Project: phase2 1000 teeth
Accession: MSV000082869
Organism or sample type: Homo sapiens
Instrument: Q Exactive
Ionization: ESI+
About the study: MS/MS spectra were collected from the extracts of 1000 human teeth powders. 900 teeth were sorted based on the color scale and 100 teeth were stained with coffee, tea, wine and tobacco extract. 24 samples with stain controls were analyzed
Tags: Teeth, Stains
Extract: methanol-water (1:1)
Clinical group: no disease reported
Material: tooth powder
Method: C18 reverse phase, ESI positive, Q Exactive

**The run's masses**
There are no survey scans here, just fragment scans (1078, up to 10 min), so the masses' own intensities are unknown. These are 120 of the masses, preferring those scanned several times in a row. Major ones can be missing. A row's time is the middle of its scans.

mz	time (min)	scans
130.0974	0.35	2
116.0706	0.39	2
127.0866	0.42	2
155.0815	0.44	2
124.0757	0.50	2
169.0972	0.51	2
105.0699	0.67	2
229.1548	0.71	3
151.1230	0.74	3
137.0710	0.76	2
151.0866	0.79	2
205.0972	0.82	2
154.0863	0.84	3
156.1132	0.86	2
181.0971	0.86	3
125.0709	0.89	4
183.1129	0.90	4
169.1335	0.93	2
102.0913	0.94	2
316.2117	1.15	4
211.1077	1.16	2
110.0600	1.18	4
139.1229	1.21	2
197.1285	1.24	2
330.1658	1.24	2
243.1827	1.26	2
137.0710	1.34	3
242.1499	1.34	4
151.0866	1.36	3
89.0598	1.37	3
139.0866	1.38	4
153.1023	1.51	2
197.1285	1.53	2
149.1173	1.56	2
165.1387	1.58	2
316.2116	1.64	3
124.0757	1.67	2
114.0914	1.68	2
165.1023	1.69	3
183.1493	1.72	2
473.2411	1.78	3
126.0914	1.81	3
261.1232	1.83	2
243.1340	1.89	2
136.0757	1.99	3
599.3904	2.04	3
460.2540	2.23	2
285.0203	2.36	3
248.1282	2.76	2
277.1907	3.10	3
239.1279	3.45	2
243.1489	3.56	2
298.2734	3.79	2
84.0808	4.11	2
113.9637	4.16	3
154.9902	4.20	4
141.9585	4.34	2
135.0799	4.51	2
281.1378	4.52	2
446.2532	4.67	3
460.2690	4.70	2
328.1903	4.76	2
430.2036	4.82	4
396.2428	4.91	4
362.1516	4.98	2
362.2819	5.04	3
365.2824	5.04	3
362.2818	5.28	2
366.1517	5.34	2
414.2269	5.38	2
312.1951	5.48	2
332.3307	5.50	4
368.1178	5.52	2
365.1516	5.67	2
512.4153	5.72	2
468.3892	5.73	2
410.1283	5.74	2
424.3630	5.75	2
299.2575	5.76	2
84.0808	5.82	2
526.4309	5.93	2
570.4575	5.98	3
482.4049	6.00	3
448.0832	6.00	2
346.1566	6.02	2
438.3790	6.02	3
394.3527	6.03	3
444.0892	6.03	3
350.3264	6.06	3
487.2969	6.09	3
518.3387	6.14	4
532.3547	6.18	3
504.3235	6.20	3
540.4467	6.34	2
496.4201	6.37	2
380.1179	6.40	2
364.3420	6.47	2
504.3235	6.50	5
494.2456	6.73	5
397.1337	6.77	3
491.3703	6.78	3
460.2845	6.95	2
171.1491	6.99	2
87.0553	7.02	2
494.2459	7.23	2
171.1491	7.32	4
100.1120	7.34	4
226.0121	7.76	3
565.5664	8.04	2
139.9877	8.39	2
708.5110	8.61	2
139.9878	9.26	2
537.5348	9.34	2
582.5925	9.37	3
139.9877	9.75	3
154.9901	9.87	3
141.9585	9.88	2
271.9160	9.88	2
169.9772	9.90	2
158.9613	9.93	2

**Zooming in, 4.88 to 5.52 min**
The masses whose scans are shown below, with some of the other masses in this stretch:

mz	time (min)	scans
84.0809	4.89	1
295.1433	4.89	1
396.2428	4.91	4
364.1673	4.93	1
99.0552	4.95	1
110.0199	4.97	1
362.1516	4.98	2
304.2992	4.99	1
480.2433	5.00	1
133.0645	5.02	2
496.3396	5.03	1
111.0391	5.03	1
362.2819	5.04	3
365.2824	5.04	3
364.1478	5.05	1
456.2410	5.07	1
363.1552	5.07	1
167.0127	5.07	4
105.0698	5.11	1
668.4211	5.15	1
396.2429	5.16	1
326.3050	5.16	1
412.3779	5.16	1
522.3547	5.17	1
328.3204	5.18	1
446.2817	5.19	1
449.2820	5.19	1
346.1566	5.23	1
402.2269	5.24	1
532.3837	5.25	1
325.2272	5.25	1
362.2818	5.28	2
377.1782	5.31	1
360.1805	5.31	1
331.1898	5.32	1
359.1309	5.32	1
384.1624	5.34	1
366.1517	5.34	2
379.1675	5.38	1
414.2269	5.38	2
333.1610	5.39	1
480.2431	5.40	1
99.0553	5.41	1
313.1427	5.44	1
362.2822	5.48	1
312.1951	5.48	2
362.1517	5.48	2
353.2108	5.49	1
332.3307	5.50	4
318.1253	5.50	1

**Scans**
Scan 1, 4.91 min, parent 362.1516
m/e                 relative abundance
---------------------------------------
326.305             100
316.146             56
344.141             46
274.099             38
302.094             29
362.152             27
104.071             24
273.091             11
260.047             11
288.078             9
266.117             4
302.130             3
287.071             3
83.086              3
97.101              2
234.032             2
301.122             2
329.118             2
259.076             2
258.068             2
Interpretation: Ion C20H25ClNO3+, likely [M+H]+ of C20H24ClNO3; structure open.
Annotated peaks:
- 104.071 = C4H10NO2+
- 260.047 = C14H11ClNO2+ (loss of C6H14O)
- 273.091 = C16H16ClNO+•
- 274.099 = C16H17ClNO+ (loss of C4H8O2)
- 288.078 = C16H15ClNO2+ (loss of C4H10O)
- 302.094 = C17H17ClNO2+ (loss of C3H8O)
- 316.146 = C19H23ClNO+ (loss of CH2O2)
- 344.141 = C20H23ClNO2+ (loss of H2O)
- 362.152 = precursor

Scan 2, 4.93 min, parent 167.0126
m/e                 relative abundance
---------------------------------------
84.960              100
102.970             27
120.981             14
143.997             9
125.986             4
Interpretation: Likely inorganic or metal-containing ion.

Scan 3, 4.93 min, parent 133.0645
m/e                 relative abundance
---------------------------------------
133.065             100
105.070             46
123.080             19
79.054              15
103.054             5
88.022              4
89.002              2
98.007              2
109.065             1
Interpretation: The ion is C9H9O+. Class: Benzene and substituted derivatives.
Annotated peaks:
- 79.054 = C6H7+ (loss of C3H2O)
- 103.054 = C8H7+ (loss of CH2O)
- 105.070 = C8H9+ (loss of CO)
- 133.065 = precursor

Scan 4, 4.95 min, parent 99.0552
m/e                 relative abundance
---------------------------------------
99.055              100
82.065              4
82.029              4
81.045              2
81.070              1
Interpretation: Ion C4H7N2O+, likely [M+H]+ of C4H6N2O; structure open.
Annotated peaks:
- 81.045 = C4H5N2+ (loss of H2O)
- 82.029 = C4H4NO+ (loss of NH3)
- 99.055 = precursor

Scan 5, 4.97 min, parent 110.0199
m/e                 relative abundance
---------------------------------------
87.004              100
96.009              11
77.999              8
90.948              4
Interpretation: Likely inorganic or metal-containing ion.

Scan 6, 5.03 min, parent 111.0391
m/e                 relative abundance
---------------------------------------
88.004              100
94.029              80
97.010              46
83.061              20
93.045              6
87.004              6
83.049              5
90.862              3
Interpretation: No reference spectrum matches. Formula: undetermined.

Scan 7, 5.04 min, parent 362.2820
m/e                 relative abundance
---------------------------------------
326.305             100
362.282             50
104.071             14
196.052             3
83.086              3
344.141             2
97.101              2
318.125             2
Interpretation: Ion formula probably C21H41KNO+. Another ion of the same compound would help confirm this. Much of the strong signal is not assigned to this ion.

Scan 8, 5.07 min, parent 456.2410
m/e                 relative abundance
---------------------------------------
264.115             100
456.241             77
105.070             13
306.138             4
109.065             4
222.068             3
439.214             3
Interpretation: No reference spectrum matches. Tentative formulas, best first: C26H35ClN3O2+ 0.37. Fragments with one fitting formula: 105.070 C8H9+.

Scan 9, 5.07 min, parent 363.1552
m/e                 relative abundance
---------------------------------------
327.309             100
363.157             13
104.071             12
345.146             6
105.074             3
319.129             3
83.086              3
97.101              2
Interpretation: Ion formula probably C20H25ClNO3+. What was isolated is the M+1 isotope of that ion.

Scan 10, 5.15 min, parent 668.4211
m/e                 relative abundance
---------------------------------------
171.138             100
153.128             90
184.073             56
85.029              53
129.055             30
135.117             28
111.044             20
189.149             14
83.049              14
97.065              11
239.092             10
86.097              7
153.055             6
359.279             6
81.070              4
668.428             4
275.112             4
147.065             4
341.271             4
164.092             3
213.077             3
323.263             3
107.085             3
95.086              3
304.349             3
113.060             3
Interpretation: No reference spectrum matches. Tentative formulas, best first: C36H64NO6P2+ 0.41. Fragments with one fitting formula: 153.128 C10H17O+, 153.055 C8H9O3+, 135.117 C10H15+, 129.055 C6H9O3+, 111.044 C6H7O2+, 97.065 C6H9O+, 86.097 C5H12N+, 85.029 C4H5O2+, 83.049 C5H7O+.

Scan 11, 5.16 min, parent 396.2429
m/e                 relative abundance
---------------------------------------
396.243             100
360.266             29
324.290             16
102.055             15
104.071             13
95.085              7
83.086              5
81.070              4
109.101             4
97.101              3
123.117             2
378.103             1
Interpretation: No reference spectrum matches. Formula: undetermined. Precursor loses HCl to 360.266. Fragments with one fitting formula: 123.117 C9H15+, 109.101 C8H13+, 104.071 C4H10NO2+, 102.055 C4H8NO2+, 97.101 C7H13+, 95.085 C7H11+, 83.086 C6H11+, 81.070 C6H9+.

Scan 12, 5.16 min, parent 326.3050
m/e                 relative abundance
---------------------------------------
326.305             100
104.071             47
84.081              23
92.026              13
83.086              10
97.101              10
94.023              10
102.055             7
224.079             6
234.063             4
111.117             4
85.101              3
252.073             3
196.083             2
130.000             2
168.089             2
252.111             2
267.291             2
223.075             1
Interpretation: The ion is C20H40NO2+.
Annotated peaks:
- 83.086 = C6H11+
- 84.081 = C5H10N+
- 85.101 = C6H13+
- 97.101 = C7H13+
- 102.055 = C4H8NO2+
- 104.071 = C4H10NO2+
- 111.117 = C8H15+
- 326.305 = precursor

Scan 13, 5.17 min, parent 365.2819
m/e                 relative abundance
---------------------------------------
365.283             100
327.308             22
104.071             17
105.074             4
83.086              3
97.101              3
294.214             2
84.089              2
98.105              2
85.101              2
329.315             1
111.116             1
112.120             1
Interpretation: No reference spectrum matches. Formula: undetermined. Fragments with one fitting formula: 104.071 C4H10NO2+, 97.101 C7H13+, 85.101 C6H13+, 83.086 C6H11+.

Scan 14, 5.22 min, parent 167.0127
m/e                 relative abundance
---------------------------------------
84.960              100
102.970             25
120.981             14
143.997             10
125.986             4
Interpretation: Likely inorganic or metal-containing ion.

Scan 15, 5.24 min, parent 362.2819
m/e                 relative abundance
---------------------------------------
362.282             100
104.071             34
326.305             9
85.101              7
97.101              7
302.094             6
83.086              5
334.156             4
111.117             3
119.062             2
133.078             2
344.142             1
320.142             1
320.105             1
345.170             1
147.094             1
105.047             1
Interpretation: Ion formula probably C21H41KNO+. Another ion of the same compound would help confirm this.

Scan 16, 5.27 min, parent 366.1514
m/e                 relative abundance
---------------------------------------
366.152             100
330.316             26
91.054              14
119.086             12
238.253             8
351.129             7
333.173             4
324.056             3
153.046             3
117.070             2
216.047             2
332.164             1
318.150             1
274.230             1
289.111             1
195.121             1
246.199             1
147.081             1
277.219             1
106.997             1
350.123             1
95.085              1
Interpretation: The ion is C22H24NO2S+. Another ion of the same compound would help confirm this.

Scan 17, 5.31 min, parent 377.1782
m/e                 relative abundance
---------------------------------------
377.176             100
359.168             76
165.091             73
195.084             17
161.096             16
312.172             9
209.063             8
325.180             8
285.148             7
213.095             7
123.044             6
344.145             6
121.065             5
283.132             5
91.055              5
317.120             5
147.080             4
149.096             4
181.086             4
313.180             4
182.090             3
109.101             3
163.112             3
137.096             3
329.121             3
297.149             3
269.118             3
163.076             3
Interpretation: Formula only (level 4): ion C21H29O4S+; adduct uncertain.
Annotated peaks:
- 91.055 = C7H7+
- 109.101 = C8H13+
- 121.065 = C8H9O+
- 123.044 = C7H7O2+
- 137.096 = C9H13O+
- 147.080 = C10H11O+
- 149.096 = C10H13O+
- 161.096 = C11H13O+
- 163.112 = C11H15O+
- 165.091 = C10H13O2+
- 181.086 = C10H13O3+ (loss of C11H16OS)
- 195.084 = C11H15OS+ (loss of C10H14O3)
- 209.063 = C11H13O2S+ (loss of C10H16O2)
- 213.095 = C11H17O2S+ (loss of C10H12O2)
- 283.132 = C18H19O3+
- 285.148 = C18H21O3+ (loss of C3H8OS)
- 312.172 = C20H24O3+•
- 313.180 = C20H25O3+ (loss of CH4OS)
- 317.120 = C18H21O3S+ (loss of C3H8O)
- 325.180 = C21H25O3+
- 329.121 = C19H21O3S+
- 359.168 = C21H27O3S+ (loss of H2O)
- 377.176 = precursor

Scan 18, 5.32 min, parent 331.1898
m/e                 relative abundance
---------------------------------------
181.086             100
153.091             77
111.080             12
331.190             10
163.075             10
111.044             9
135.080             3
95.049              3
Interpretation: The ion is C20H27O4+.
Annotated peaks:
- 111.044 = C6H7O2+
- 111.080 = C7H11O+
- 153.091 = C9H13O2+ (loss of C11H14O2)
- 163.075 = C10H11O2+ (loss of C10H16O2)
- 181.086 = C10H13O3+ (loss of C10H14O)
- 331.190 = precursor

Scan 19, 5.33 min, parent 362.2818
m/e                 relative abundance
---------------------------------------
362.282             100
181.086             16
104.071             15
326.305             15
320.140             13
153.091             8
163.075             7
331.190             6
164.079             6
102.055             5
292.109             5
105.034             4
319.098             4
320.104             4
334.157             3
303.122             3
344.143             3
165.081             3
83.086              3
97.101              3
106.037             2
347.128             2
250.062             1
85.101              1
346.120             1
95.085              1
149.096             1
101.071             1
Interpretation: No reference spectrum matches. Formula: undetermined. Precursor loses HCl to 326.305. Fragments with one fitting formula: 104.071 C4H10NO2+, 102.055 C4H8NO2+, 101.071 C4H9N2O+, 97.101 C7H13+, 95.085 C7H11+, 85.101 C6H13+, 83.086 C6H11+.

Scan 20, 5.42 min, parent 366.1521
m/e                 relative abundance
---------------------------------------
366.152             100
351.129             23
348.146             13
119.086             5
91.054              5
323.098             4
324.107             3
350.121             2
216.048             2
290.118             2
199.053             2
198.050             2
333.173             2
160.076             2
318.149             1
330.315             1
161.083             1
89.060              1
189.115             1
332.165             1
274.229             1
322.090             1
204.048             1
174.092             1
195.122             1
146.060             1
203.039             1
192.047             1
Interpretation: The ion is C22H24NO2S+. Another ion of the same compound would help confirm this.
Annotated peaks:
- 91.054 = C7H7+
- 119.086 = C9H11+
- 146.060 = C9H8NO+
- 160.076 = C10H10NO+
- 174.092 = C11H12NO+ (loss of C11H12OS)
- 192.047 = C10H10NOS+ (loss of C12H14O)
- 204.048 = C11H10NOS+ (loss of C11H14O)
- 216.048 = C12H10NOS+ (loss of C10H14O)
- 290.118 = C19H16NO2+ (loss of C3H8S)
- 318.149 = C21H20NO2+ (loss of CH4S)
- 322.090 = C19H16NO2S+ (loss of C3H8)
- 323.098 = C19H17NO2S+•
- 324.107 = C19H18NO2S+ (loss of C3H6)
- 332.165 = C22H22NO2+ (loss of H2S)
- 350.121 = C21H20NO2S+ (loss of CH4)
- 351.129 = C21H21NO2S+•
- 366.152 = precursor

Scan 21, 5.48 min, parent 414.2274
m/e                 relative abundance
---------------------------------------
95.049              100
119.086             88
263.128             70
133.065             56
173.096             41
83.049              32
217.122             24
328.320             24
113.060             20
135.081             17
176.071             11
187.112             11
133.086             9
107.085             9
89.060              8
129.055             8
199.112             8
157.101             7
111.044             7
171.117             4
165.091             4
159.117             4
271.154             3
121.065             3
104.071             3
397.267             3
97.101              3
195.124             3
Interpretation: Ion C24H32NO5+, likely [M+NH4]+ of C24H28O5; structure open.
Annotated peaks:
- 83.049 = C5H7O+
- 95.049 = C6H7O+
- 107.085 = C8H11+
- 111.044 = C6H7O2+
- 113.060 = C6H9O2+
- 119.086 = C9H11+
- 129.055 = C6H9O3+
- 133.065 = C9H9O+
- 135.081 = C9H11O+
- 157.101 = C12H13+
- 171.117 = C13H15+
- 173.096 = C12H13O+
- 176.071 = C10H10NO2+
- 187.112 = C13H15O+
- 199.112 = C14H15O+
- 217.122 = C14H17O2+ (loss of C10H15NO3)
- 263.128 = C15H19O4+ (loss of C9H13NO)

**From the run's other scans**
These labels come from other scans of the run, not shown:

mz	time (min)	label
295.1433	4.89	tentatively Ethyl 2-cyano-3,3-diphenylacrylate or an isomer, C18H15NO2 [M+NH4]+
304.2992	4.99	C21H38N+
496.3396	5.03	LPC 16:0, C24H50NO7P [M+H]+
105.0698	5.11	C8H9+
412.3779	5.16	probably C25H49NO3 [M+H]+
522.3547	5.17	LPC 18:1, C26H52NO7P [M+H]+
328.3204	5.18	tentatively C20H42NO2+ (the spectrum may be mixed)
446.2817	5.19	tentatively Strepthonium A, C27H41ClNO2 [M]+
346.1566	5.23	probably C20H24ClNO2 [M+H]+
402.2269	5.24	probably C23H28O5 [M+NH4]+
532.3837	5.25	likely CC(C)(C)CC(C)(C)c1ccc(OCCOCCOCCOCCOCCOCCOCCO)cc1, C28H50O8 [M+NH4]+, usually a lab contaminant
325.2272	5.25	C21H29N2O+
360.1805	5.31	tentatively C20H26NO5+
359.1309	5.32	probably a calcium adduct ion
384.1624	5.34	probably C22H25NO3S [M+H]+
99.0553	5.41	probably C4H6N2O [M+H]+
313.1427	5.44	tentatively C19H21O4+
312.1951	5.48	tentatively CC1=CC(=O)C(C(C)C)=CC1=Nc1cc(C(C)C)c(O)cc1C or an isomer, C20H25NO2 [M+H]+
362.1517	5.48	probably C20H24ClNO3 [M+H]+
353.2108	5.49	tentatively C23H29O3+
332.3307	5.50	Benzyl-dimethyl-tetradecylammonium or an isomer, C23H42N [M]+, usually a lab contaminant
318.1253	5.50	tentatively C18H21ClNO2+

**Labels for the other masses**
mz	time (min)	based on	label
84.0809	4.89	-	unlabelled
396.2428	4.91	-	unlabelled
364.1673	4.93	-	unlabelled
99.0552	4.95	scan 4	probably C4H6N2O [M+H]+
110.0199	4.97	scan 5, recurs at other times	probably an inorganic or metal-containing ion (perhaps background, or a peak's tail)
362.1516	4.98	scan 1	probably C20H24ClNO3 [M+H]+
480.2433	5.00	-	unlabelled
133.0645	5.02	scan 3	C9H9O+
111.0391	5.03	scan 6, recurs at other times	unlabelled (perhaps background, or a peak's tail)
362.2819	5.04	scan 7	tentatively C21H41KNO+ (the spectrum may be mixed)
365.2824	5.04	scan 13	unlabelled
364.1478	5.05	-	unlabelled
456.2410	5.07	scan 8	unlabelled
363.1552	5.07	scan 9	perhaps an isotope peak of C20H25ClNO3+
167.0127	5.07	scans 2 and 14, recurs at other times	probably an inorganic or metal-containing ion (perhaps background, or a peak's tail)
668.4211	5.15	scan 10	unlabelled
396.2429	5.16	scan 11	unlabelled
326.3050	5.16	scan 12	C20H40NO2+
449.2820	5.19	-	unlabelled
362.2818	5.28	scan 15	tentatively C21H41KNO+
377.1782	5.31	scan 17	C21H29O4S+
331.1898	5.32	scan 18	C20H27O4+
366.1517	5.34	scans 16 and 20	probably C22H24NO2S+
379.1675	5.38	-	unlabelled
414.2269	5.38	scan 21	probably C24H28O5 [M+NH4]+
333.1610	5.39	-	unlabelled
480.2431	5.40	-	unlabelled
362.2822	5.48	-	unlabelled